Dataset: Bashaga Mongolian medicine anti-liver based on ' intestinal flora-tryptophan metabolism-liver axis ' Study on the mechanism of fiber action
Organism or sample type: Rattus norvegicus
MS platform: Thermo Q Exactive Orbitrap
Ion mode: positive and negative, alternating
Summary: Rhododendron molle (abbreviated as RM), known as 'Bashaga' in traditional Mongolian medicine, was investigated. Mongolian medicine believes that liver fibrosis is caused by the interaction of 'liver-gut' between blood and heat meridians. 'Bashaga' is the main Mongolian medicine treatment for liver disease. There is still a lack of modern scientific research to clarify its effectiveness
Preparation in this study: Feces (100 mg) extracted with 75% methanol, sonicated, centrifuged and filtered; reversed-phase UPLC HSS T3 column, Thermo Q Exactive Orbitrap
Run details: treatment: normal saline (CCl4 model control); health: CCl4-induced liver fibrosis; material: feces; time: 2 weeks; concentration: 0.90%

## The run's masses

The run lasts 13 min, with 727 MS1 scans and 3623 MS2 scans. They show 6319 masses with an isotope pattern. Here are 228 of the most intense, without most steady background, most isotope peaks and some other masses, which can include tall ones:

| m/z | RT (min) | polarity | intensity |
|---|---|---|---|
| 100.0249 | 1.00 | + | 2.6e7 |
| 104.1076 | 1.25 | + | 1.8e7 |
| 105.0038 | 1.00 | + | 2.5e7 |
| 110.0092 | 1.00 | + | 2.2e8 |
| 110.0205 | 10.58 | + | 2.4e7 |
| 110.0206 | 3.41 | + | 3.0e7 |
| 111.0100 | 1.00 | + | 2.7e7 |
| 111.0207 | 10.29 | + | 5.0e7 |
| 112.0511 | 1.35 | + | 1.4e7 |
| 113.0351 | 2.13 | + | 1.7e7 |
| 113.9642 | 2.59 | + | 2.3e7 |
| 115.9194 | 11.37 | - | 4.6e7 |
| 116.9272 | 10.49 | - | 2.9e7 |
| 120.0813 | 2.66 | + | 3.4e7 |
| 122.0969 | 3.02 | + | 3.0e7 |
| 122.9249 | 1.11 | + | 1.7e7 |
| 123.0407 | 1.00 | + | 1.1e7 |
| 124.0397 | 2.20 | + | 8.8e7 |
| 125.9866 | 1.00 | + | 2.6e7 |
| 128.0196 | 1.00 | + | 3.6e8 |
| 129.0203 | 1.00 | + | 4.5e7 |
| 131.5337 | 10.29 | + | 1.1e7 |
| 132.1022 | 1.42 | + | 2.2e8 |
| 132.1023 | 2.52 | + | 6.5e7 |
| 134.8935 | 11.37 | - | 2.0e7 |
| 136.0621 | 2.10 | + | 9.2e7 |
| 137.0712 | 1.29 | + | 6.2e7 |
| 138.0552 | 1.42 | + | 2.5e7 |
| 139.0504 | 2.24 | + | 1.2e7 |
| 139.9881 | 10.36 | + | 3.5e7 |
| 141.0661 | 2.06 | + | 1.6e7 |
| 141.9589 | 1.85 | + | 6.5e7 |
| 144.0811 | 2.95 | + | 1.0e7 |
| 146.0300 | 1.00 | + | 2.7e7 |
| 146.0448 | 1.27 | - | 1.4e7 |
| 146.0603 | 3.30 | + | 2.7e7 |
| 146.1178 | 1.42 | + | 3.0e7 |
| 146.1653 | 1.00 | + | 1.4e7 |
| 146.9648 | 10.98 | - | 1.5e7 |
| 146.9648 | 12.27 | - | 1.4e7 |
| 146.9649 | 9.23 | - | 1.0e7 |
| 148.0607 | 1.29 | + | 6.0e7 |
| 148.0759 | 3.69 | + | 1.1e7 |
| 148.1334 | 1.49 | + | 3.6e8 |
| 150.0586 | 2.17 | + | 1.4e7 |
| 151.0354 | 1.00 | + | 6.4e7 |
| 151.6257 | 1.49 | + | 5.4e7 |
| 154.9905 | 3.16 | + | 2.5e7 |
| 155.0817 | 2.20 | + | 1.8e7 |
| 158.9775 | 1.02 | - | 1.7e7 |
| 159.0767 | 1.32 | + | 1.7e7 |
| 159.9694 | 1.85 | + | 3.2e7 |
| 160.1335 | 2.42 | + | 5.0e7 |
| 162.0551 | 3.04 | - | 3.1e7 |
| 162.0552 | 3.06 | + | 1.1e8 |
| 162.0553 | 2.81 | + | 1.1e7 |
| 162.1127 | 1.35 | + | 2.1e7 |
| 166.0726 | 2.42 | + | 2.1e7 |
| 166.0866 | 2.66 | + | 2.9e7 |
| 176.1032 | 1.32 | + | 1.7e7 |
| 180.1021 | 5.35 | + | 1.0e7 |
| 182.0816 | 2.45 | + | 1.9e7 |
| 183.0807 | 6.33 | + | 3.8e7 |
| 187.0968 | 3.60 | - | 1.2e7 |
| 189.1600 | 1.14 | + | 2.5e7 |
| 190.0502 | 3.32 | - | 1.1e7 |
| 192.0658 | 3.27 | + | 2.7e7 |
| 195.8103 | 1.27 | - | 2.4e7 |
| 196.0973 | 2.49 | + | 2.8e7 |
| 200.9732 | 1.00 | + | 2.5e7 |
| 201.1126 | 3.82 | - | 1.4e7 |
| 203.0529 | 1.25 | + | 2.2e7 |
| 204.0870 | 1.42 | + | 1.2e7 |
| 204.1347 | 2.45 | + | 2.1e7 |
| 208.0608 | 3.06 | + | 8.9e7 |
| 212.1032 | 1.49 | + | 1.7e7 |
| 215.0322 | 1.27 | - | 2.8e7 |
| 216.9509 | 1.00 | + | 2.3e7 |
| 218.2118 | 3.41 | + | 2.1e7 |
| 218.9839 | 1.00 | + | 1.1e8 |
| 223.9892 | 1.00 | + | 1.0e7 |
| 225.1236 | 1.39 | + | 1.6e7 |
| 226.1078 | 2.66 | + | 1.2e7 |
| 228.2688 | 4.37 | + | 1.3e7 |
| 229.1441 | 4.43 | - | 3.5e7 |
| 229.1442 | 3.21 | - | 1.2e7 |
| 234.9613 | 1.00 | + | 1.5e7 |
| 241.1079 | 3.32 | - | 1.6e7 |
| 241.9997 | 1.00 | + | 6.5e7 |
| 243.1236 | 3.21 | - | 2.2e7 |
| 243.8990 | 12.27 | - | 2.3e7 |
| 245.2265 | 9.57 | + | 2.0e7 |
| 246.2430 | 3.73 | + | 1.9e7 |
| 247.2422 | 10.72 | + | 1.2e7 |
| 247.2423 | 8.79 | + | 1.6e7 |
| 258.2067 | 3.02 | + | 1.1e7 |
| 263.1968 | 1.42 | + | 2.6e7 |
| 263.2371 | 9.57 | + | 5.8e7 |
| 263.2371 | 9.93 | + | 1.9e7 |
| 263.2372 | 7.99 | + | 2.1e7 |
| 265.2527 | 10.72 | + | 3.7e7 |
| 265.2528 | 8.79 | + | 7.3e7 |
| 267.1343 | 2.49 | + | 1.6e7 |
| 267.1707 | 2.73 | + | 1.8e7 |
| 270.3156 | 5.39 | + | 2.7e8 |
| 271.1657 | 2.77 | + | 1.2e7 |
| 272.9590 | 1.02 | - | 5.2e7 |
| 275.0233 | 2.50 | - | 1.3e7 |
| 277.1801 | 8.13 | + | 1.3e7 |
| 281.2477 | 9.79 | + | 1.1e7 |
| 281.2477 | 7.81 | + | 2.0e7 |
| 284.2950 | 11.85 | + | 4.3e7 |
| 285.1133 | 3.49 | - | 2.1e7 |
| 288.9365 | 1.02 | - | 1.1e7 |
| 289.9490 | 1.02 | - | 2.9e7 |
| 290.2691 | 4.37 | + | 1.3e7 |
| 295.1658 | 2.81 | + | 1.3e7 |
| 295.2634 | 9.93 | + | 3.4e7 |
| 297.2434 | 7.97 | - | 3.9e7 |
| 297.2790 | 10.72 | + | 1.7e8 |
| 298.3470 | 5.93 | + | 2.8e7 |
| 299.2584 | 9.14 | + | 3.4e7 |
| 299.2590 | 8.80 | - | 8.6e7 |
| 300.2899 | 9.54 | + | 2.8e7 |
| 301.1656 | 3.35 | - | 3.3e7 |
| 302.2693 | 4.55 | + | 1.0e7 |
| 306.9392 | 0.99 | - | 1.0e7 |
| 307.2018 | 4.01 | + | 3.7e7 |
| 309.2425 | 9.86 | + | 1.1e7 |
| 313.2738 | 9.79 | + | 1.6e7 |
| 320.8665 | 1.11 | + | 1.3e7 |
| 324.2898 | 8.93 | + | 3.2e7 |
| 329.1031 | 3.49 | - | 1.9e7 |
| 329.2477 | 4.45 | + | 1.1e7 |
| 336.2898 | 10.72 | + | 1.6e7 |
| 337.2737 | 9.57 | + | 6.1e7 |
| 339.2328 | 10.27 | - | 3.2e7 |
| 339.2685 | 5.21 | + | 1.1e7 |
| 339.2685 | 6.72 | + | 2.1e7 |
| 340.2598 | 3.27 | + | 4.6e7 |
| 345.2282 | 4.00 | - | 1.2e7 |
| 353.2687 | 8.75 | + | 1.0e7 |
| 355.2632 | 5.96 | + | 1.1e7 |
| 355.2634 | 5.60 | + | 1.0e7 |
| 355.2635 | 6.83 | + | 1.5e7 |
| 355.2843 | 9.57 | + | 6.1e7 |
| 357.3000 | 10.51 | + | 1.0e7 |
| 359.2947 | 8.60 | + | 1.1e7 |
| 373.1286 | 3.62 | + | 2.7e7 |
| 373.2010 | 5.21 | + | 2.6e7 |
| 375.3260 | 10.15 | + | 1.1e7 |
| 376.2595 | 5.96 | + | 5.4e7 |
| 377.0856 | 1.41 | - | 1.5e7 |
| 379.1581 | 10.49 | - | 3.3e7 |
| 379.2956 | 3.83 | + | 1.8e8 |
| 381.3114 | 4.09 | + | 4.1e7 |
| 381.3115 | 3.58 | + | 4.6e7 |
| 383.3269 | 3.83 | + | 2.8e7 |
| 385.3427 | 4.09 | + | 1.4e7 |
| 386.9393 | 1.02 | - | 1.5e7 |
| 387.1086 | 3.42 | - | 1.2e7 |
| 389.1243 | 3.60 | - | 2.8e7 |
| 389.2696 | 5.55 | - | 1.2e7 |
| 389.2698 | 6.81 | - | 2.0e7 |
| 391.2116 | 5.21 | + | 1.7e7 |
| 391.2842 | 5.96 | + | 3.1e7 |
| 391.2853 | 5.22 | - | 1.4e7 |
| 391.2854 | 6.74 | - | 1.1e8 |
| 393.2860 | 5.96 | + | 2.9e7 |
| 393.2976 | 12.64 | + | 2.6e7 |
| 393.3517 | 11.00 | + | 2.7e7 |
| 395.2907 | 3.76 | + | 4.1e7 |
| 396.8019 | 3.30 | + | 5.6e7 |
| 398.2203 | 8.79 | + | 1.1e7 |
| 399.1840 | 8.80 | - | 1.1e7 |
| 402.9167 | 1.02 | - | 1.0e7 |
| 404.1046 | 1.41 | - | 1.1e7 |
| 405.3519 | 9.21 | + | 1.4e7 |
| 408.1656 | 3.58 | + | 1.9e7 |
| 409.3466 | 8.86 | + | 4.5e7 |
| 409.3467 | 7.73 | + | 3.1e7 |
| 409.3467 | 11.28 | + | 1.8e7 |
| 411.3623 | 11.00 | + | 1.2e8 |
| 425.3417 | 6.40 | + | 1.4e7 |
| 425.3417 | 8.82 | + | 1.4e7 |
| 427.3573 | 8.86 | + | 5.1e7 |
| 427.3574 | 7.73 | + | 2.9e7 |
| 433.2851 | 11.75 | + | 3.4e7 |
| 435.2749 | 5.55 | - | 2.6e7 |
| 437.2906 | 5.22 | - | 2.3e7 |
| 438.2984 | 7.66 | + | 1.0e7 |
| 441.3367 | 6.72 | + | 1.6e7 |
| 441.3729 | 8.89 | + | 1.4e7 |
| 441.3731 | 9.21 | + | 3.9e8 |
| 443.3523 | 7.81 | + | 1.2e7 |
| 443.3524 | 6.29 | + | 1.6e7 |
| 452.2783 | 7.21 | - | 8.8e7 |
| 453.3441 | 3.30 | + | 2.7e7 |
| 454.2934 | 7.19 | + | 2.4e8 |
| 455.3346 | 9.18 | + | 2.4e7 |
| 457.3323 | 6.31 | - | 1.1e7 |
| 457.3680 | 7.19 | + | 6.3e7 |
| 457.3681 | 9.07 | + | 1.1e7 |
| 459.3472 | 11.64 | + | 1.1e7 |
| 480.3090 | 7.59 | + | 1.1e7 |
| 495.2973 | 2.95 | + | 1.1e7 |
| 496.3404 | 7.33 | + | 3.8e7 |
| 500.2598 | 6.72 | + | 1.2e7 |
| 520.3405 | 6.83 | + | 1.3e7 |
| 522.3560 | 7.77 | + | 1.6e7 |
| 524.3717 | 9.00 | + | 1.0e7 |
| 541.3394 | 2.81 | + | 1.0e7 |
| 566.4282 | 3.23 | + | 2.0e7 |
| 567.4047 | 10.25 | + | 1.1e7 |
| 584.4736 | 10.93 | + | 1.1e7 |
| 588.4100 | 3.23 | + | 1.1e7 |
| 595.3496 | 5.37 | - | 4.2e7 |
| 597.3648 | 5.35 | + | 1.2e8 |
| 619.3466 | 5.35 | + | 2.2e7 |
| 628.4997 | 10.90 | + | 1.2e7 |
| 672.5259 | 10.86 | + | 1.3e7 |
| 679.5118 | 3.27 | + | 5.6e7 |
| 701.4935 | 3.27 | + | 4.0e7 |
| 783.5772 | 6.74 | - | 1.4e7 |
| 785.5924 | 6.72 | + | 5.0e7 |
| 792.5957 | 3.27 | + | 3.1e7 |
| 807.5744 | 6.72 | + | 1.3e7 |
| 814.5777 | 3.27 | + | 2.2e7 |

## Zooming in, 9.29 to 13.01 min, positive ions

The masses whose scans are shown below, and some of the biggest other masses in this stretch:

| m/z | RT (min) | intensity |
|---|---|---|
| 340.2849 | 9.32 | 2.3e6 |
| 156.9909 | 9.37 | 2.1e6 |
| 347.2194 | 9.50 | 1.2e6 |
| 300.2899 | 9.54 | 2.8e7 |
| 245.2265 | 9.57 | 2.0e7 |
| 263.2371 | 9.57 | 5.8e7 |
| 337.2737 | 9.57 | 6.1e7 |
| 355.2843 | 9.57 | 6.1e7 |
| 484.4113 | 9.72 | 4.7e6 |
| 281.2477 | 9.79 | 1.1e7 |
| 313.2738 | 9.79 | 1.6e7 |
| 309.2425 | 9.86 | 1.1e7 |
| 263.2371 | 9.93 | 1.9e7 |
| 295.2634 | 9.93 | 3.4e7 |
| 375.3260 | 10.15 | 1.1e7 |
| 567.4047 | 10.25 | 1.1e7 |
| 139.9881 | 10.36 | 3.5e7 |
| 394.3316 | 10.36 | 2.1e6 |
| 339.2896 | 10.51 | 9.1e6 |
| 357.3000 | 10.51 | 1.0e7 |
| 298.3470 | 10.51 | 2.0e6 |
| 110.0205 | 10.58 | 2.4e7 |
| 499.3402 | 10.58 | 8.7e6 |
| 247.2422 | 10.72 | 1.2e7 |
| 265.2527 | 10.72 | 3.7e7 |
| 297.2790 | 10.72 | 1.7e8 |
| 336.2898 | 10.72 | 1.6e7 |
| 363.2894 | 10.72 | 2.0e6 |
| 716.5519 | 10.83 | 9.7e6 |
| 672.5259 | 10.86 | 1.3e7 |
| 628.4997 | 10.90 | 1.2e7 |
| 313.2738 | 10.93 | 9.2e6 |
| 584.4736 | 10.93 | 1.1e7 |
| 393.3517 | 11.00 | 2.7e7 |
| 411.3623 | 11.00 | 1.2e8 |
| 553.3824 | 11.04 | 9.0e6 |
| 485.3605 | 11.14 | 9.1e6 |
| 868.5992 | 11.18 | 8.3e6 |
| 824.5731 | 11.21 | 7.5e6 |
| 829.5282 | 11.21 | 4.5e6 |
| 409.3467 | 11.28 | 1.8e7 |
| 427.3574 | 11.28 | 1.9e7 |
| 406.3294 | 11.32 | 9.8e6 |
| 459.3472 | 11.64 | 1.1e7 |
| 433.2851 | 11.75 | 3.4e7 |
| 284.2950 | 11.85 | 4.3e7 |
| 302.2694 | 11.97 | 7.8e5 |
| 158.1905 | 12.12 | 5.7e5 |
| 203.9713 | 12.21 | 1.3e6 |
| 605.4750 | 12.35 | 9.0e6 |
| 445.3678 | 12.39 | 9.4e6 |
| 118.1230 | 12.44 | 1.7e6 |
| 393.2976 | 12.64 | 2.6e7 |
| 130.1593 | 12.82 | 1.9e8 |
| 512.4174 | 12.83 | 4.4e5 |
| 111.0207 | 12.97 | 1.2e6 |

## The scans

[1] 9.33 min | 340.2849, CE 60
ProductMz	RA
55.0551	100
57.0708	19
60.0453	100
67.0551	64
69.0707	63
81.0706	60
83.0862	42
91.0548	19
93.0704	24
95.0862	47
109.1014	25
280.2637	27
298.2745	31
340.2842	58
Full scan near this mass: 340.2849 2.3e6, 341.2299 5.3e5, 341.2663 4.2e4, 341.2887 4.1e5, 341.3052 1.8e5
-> Precursor loses C2H2O to 298.2745. Small ions: 109.1014 C8H13+, 95.0862 C7H11+, 93.0704 C7H9+, 91.0548 C7H7+, 83.0862 C6H11+, 81.0706 C6H9+, 69.0707 C5H9+. Possible markers: 91.0548 (benzyl or tropylium). Formula: undetermined. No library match.

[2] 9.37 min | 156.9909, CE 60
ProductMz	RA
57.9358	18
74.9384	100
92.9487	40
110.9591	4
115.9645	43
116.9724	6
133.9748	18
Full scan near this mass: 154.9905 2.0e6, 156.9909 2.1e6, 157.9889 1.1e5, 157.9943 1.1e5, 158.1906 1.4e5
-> Likely inorganic or metal-containing ion. Confidence 0.80.

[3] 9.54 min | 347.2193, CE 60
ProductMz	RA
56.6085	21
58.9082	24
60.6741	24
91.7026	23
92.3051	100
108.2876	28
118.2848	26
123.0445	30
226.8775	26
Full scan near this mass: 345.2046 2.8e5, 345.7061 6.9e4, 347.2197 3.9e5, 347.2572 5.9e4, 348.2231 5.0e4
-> Best ion formula, uncertain: C19H32NaO4+. Another ion of the same compound would help confirm this. Much of the strong signal is not assigned to this ion.

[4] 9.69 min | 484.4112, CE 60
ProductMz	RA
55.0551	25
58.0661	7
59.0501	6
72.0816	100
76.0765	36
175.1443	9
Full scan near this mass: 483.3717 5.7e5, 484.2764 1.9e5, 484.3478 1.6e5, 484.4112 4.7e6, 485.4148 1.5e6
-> Best ion formula, uncertain: C27H54N3O4+. Another ion of the same compound would help confirm this. Confidence 0.82.
Peak assignments: m/z 55.0551 C4H7+; m/z 58.0661 C3H8N+; m/z 59.0501 C3H7O+; m/z 72.0816 C4H10N+; m/z 76.0765 C3H10NO+; m/z 175.1443 C8H19N2O2+

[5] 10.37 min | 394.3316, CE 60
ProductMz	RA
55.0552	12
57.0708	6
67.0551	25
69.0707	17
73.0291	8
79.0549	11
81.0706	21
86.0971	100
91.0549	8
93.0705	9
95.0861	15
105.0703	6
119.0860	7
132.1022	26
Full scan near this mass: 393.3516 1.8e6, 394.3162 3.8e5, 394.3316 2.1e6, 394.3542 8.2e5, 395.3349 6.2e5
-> Best ion formula, uncertain: C24H44NO3+. This spectrum alone may not be enough to confirm it. Confidence 0.62.
Peak assignments: m/z 55.0552 C4H7+; m/z 57.0708 C4H9+; m/z 67.0551 C5H7+; m/z 69.0707 C5H9+; m/z 73.0291 C3H5O2+; m/z 79.0549 C6H7+; m/z 81.0706 C6H9+; m/z 86.0971 C5H12N+; m/z 91.0549 C7H7+; m/z 93.0705 C7H9+; m/z 95.0861 C7H11+; m/z 105.0703 C8H9+; m/z 119.0860 C9H11+; m/z 132.1022 C6H14NO2+

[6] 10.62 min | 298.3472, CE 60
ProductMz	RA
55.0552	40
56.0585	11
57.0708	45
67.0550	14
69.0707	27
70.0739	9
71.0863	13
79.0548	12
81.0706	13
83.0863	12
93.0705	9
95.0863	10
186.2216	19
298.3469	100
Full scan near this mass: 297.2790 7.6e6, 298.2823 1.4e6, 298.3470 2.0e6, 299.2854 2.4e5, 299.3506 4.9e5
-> Composition C20H44N+; not identified further.

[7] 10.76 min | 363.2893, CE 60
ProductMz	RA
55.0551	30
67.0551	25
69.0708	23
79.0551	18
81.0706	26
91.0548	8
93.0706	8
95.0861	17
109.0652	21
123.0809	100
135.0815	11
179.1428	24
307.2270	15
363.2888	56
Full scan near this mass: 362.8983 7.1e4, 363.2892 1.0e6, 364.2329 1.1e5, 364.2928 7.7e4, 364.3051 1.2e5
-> Precursor loses C4H8 to 307.2270. Small ions: 135.0815 C9H11O+, 123.0809 C8H11O+, 109.0652 C7H9O+, 95.0861 C7H11+, 93.0706 C7H9+, 91.0548 C7H7+, 81.0706 C6H9+, 79.0551 C6H7+. Formula: undetermined. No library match.

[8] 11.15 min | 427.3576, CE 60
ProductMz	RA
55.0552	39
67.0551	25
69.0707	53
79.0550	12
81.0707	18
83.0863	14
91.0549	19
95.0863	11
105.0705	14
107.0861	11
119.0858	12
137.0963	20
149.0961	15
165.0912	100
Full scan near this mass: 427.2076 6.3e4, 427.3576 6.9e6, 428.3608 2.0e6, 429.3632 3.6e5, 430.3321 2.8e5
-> Tentatively CC(C)=CCCC(C)=CCCC(C)CCCC1(C)CCc2c(C)c(O)c(C)c(C)c2O1 or a related isomer (C29H46O2, [M+H]+). Confidence 0.51. Class: Prenol lipids.
Ranked candidates for C29H46O2 [M+H]+: CC(C)=CCCC(C)=CCCC(C)CCCC1(C)CCc2c(C)c(O)c(C)c(C)c2O1: 0.29; not listed: 0.71
Peak assignments: m/z 55.0552 C4H7+; m/z 67.0551 C5H7+; m/z 69.0707 C5H9+; m/z 79.0550 C6H7+; m/z 81.0707 C6H9+; m/z 83.0863 C6H11+; m/z 91.0549 C7H7+; m/z 95.0863 C7H11+; m/z 105.0705 C8H9+; m/z 107.0861 C8H11+; m/z 119.0858 C9H11+; m/z 137.0963 C9H13O+; m/z 149.0961 C10H13O+; m/z 165.0912 C10H13O2+

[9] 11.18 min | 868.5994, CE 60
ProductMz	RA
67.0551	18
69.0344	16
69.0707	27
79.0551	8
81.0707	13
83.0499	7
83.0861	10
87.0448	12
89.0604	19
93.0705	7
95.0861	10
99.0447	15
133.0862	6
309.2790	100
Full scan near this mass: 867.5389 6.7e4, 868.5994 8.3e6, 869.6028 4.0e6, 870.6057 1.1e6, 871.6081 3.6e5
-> Small ions: 133.0862 C6H13O3+, 99.0447 C5H7O2+, 95.0861 C7H11+, 93.0705 C7H9+, 89.0604 C4H9O2+, 87.0448 C4H7O2+, 83.0861 C6H11+, 83.0499 C5H7O+, 81.0707 C6H9+, 79.0551 C6H7+, 69.0707 C5H9+, 69.0344 C4H5O+. Possible markers: 89.0604 (polyethylene glycol unit). Formula: undetermined. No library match.

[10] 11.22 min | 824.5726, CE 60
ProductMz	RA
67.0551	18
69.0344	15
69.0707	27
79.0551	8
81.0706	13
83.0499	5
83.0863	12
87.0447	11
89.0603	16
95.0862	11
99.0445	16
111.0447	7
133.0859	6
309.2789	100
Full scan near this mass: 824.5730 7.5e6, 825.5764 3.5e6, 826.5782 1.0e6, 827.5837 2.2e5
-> C42H82NO14+; most likely C42H78O14 as [M+NH4]+. No structure assigned. Confidence 0.77.
Peak assignments: m/z 67.0551 C5H7+; m/z 69.0344 C4H5O+; m/z 69.0707 C5H9+; m/z 79.0551 C6H7+; m/z 81.0706 C6H9+; m/z 83.0499 C5H7O+; m/z 83.0863 C6H11+; m/z 87.0447 C4H7O2+; m/z 89.0603 C4H9O2+; m/z 95.0862 C7H11+; m/z 99.0445 C5H7O2+; m/z 111.0447 C6H7O2+; m/z 133.0859 C6H13O3+

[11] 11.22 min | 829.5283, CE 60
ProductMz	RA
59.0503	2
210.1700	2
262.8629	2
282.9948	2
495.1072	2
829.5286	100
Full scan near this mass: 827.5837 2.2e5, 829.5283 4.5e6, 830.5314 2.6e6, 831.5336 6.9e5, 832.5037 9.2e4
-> Appears at about the same time as scan 10, and together they fit one molecule, C42H78O14, as [M+NH4]+ there and [M+Na]+ here. So this ion is probably C42H78NaO14+.

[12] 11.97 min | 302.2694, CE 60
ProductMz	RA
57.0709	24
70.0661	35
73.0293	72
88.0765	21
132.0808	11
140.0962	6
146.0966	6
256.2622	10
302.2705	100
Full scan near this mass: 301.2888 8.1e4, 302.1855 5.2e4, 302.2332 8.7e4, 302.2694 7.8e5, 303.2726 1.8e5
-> C17H36NO3+; most likely C17H35NO3 as [M+H]+. No structure assigned. Confidence 0.72.
Peak assignments: m/z 57.0709 C4H9+; m/z 70.0661 C4H8N+; m/z 73.0293 C3H5O2+; m/z 88.0765 C4H10NO+; m/z 302.2705 C17H36NO3+ precursor

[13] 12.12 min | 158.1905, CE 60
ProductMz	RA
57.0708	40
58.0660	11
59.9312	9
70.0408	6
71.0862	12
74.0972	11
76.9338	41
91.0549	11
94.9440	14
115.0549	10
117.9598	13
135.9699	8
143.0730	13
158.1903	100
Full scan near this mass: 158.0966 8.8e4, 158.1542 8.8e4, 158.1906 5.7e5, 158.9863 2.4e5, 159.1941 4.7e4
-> Best ion formula, uncertain: C10H24N+.

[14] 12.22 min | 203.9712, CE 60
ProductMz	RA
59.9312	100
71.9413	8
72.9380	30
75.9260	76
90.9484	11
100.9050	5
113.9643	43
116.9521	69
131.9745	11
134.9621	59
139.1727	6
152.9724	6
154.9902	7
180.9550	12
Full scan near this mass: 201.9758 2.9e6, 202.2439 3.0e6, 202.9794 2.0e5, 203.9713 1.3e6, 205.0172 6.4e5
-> Likely inorganic or metal-containing ion. Confidence 0.80.

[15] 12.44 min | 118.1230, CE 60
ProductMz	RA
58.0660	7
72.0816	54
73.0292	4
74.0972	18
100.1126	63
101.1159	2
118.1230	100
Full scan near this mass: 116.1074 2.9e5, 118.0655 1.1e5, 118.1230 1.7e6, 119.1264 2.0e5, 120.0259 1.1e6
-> Tentatively N,N-Diethylethanolamine, CCN(CC)CCO (C6H15NO, [M+H]+). Confidence 0.59. Class: Organonitrogen compounds.
Ranked candidates for C6H15NO [M+H]+: N,N-Diethylethanolamine, CCN(CC)CCO: 0.59; not listed: 0.41
Peak assignments: m/z 58.0660 C3H8N+ loss of C3H8O; m/z 72.0816 C4H10N+ loss of C2H6O; m/z 74.0972 C4H12N+ loss of C2H4O; m/z 100.1126 C6H14N+ loss of H2O; m/z 118.1230 C6H16NO+ precursor

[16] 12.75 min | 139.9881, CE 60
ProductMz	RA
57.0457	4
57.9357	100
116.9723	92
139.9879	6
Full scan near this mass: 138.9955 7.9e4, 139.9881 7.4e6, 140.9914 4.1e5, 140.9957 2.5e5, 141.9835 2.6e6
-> Likely inorganic or metal-containing ion. This scan alone may not settle the call. Confidence 0.78.

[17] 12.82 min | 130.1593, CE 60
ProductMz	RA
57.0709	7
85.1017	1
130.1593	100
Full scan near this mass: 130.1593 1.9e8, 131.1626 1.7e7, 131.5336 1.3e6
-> Composition C8H20N+; not identified further. Confidence 0.98. Class: Organonitrogen compounds. This scan alone may not settle the call.
Peak assignments: m/z 57.0709 C4H9+ loss of C4H11N; m/z 85.1017 C6H13+ loss of C2H7N; m/z 130.1593 C8H20N+ precursor

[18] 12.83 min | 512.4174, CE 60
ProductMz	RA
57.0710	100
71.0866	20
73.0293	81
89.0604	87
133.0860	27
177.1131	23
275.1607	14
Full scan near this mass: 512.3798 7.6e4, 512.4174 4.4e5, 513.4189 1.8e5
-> Tentatively Dodecylheptaglycol, CCCCCCCCCCCCOCCOCCOCCOCCOCCOCCOCCO or a related isomer (C26H54O8, [M+NH4]+). Confidence 0.69. Class: Organooxygen compounds.
Peak assignments: m/z 57.0710 C4H9+; m/z 71.0866 C5H11+; m/z 73.0293 C3H5O2+; m/z 89.0604 C4H9O2+; m/z 133.0860 C6H13O3+; m/z 177.1131 C8H17O4+

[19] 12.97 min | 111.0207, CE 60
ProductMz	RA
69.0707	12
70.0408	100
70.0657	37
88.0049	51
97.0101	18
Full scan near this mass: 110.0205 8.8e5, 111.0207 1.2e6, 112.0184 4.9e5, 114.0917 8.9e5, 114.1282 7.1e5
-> Formula: undetermined. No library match.

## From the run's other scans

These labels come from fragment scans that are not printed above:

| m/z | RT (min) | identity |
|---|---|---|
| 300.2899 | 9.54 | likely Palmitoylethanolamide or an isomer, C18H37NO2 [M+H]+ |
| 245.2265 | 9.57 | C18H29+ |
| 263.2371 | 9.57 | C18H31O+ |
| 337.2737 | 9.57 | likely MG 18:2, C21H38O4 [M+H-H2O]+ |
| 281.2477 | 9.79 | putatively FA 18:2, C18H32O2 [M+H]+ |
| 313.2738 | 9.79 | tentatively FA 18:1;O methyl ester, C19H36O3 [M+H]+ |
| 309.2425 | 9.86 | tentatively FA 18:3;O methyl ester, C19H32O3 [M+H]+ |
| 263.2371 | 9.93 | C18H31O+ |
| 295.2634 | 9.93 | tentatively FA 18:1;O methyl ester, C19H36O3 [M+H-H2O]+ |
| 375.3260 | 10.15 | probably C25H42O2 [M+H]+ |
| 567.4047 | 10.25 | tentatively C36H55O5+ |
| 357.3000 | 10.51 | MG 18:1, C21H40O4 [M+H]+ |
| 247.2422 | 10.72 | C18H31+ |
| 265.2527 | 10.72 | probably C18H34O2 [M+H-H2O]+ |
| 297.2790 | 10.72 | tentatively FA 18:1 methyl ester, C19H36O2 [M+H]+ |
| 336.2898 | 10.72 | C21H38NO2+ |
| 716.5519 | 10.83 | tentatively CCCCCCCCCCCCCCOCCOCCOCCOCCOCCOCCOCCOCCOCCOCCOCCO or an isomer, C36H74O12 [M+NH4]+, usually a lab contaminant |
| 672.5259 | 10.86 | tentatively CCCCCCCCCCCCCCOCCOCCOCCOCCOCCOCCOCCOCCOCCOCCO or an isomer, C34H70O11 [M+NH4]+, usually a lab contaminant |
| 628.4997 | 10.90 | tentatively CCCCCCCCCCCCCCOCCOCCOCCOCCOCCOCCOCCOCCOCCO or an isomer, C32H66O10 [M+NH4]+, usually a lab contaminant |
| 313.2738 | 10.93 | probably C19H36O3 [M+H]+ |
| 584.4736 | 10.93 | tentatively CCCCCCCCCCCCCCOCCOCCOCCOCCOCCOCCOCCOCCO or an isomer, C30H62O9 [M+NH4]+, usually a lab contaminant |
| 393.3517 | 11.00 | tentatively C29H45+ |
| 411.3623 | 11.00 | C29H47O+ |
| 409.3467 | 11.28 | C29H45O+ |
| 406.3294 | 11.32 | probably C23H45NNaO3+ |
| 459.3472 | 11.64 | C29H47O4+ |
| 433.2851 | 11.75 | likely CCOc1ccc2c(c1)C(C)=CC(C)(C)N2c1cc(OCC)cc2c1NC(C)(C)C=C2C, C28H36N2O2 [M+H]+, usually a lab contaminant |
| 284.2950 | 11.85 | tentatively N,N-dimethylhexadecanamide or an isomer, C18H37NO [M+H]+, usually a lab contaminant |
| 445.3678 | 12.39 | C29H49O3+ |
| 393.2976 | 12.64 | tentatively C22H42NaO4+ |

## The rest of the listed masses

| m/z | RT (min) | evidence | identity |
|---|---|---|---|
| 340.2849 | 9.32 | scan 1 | not assigned |
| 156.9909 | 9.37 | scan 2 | probably an inorganic or metal-containing ion |
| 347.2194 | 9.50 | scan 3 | tentatively C19H32NaO4+ (the spectrum may be mixed) |
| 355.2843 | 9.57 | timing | probably [M+H]+ of the molecule that gives 337.2737 (likely MG 18:2) |
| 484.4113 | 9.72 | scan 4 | tentatively C27H54N3O4+ |
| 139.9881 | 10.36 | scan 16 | probably an inorganic or metal-containing ion |
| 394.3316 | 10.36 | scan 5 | tentatively C24H44NO3+ |
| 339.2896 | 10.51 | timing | probably [M+H-H2O]+ of the molecule that gives 357.3000 (MG 18:1) |
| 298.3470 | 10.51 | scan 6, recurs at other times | probably C20H44N+ (perhaps background, or a peak's tail) |
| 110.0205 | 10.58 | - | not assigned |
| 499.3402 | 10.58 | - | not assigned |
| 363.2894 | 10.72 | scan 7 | not assigned |
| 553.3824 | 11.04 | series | likely a PEG-type polymer or detergent, one of a series with steps of C2H4O |
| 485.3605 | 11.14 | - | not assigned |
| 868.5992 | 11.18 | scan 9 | not assigned |
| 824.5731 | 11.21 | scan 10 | probably C42H78O14 [M+NH4]+ |
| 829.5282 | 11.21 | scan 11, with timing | probably [M+Na]+ of the molecule that gives 824.5731 (C42H78O14) |
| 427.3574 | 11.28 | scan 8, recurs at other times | tentatively CC(C)=CCCC(C)=CCCC(C)CCCC1(C)CCc2c(C)c(O)c(C)c(C)c2O1 or an isomer, C29H46O2 [M+H]+ (perhaps background, or a peak's tail) |
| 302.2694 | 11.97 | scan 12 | probably C17H35NO3 [M+H]+ |
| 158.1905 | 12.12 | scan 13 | tentatively C10H24N+ |
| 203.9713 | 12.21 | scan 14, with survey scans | probably an isotope peak of 201.9758 |
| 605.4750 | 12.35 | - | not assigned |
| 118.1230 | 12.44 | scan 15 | tentatively N,N-Diethylethanolamine, C6H15NO [M+H]+, usually a lab contaminant |
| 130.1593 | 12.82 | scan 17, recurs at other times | probably C8H20N+ (perhaps background, or a peak's tail) |
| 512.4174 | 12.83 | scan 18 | tentatively Dodecylheptaglycol or an isomer, C26H54O8 [M+NH4]+, usually a lab contaminant |
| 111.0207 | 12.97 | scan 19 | not assigned |

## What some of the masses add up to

- At 9.57 min, 2 masses probably come from one molecule, likely MG 18:2 (C21H38O4): 337.2737 [M+H-H2O]+ and 355.2843 [M+H]+.
- At 10.51 min, 2 masses probably come from one molecule, MG 18:1 (C21H40O4): 357.3000 [M+H]+ and 339.2896 [M+H-H2O]+.
- At 11.21 min, 2 masses probably come from one molecule, C42H78O14: 824.5731 [M+NH4]+ and 829.5282 [M+Na]+.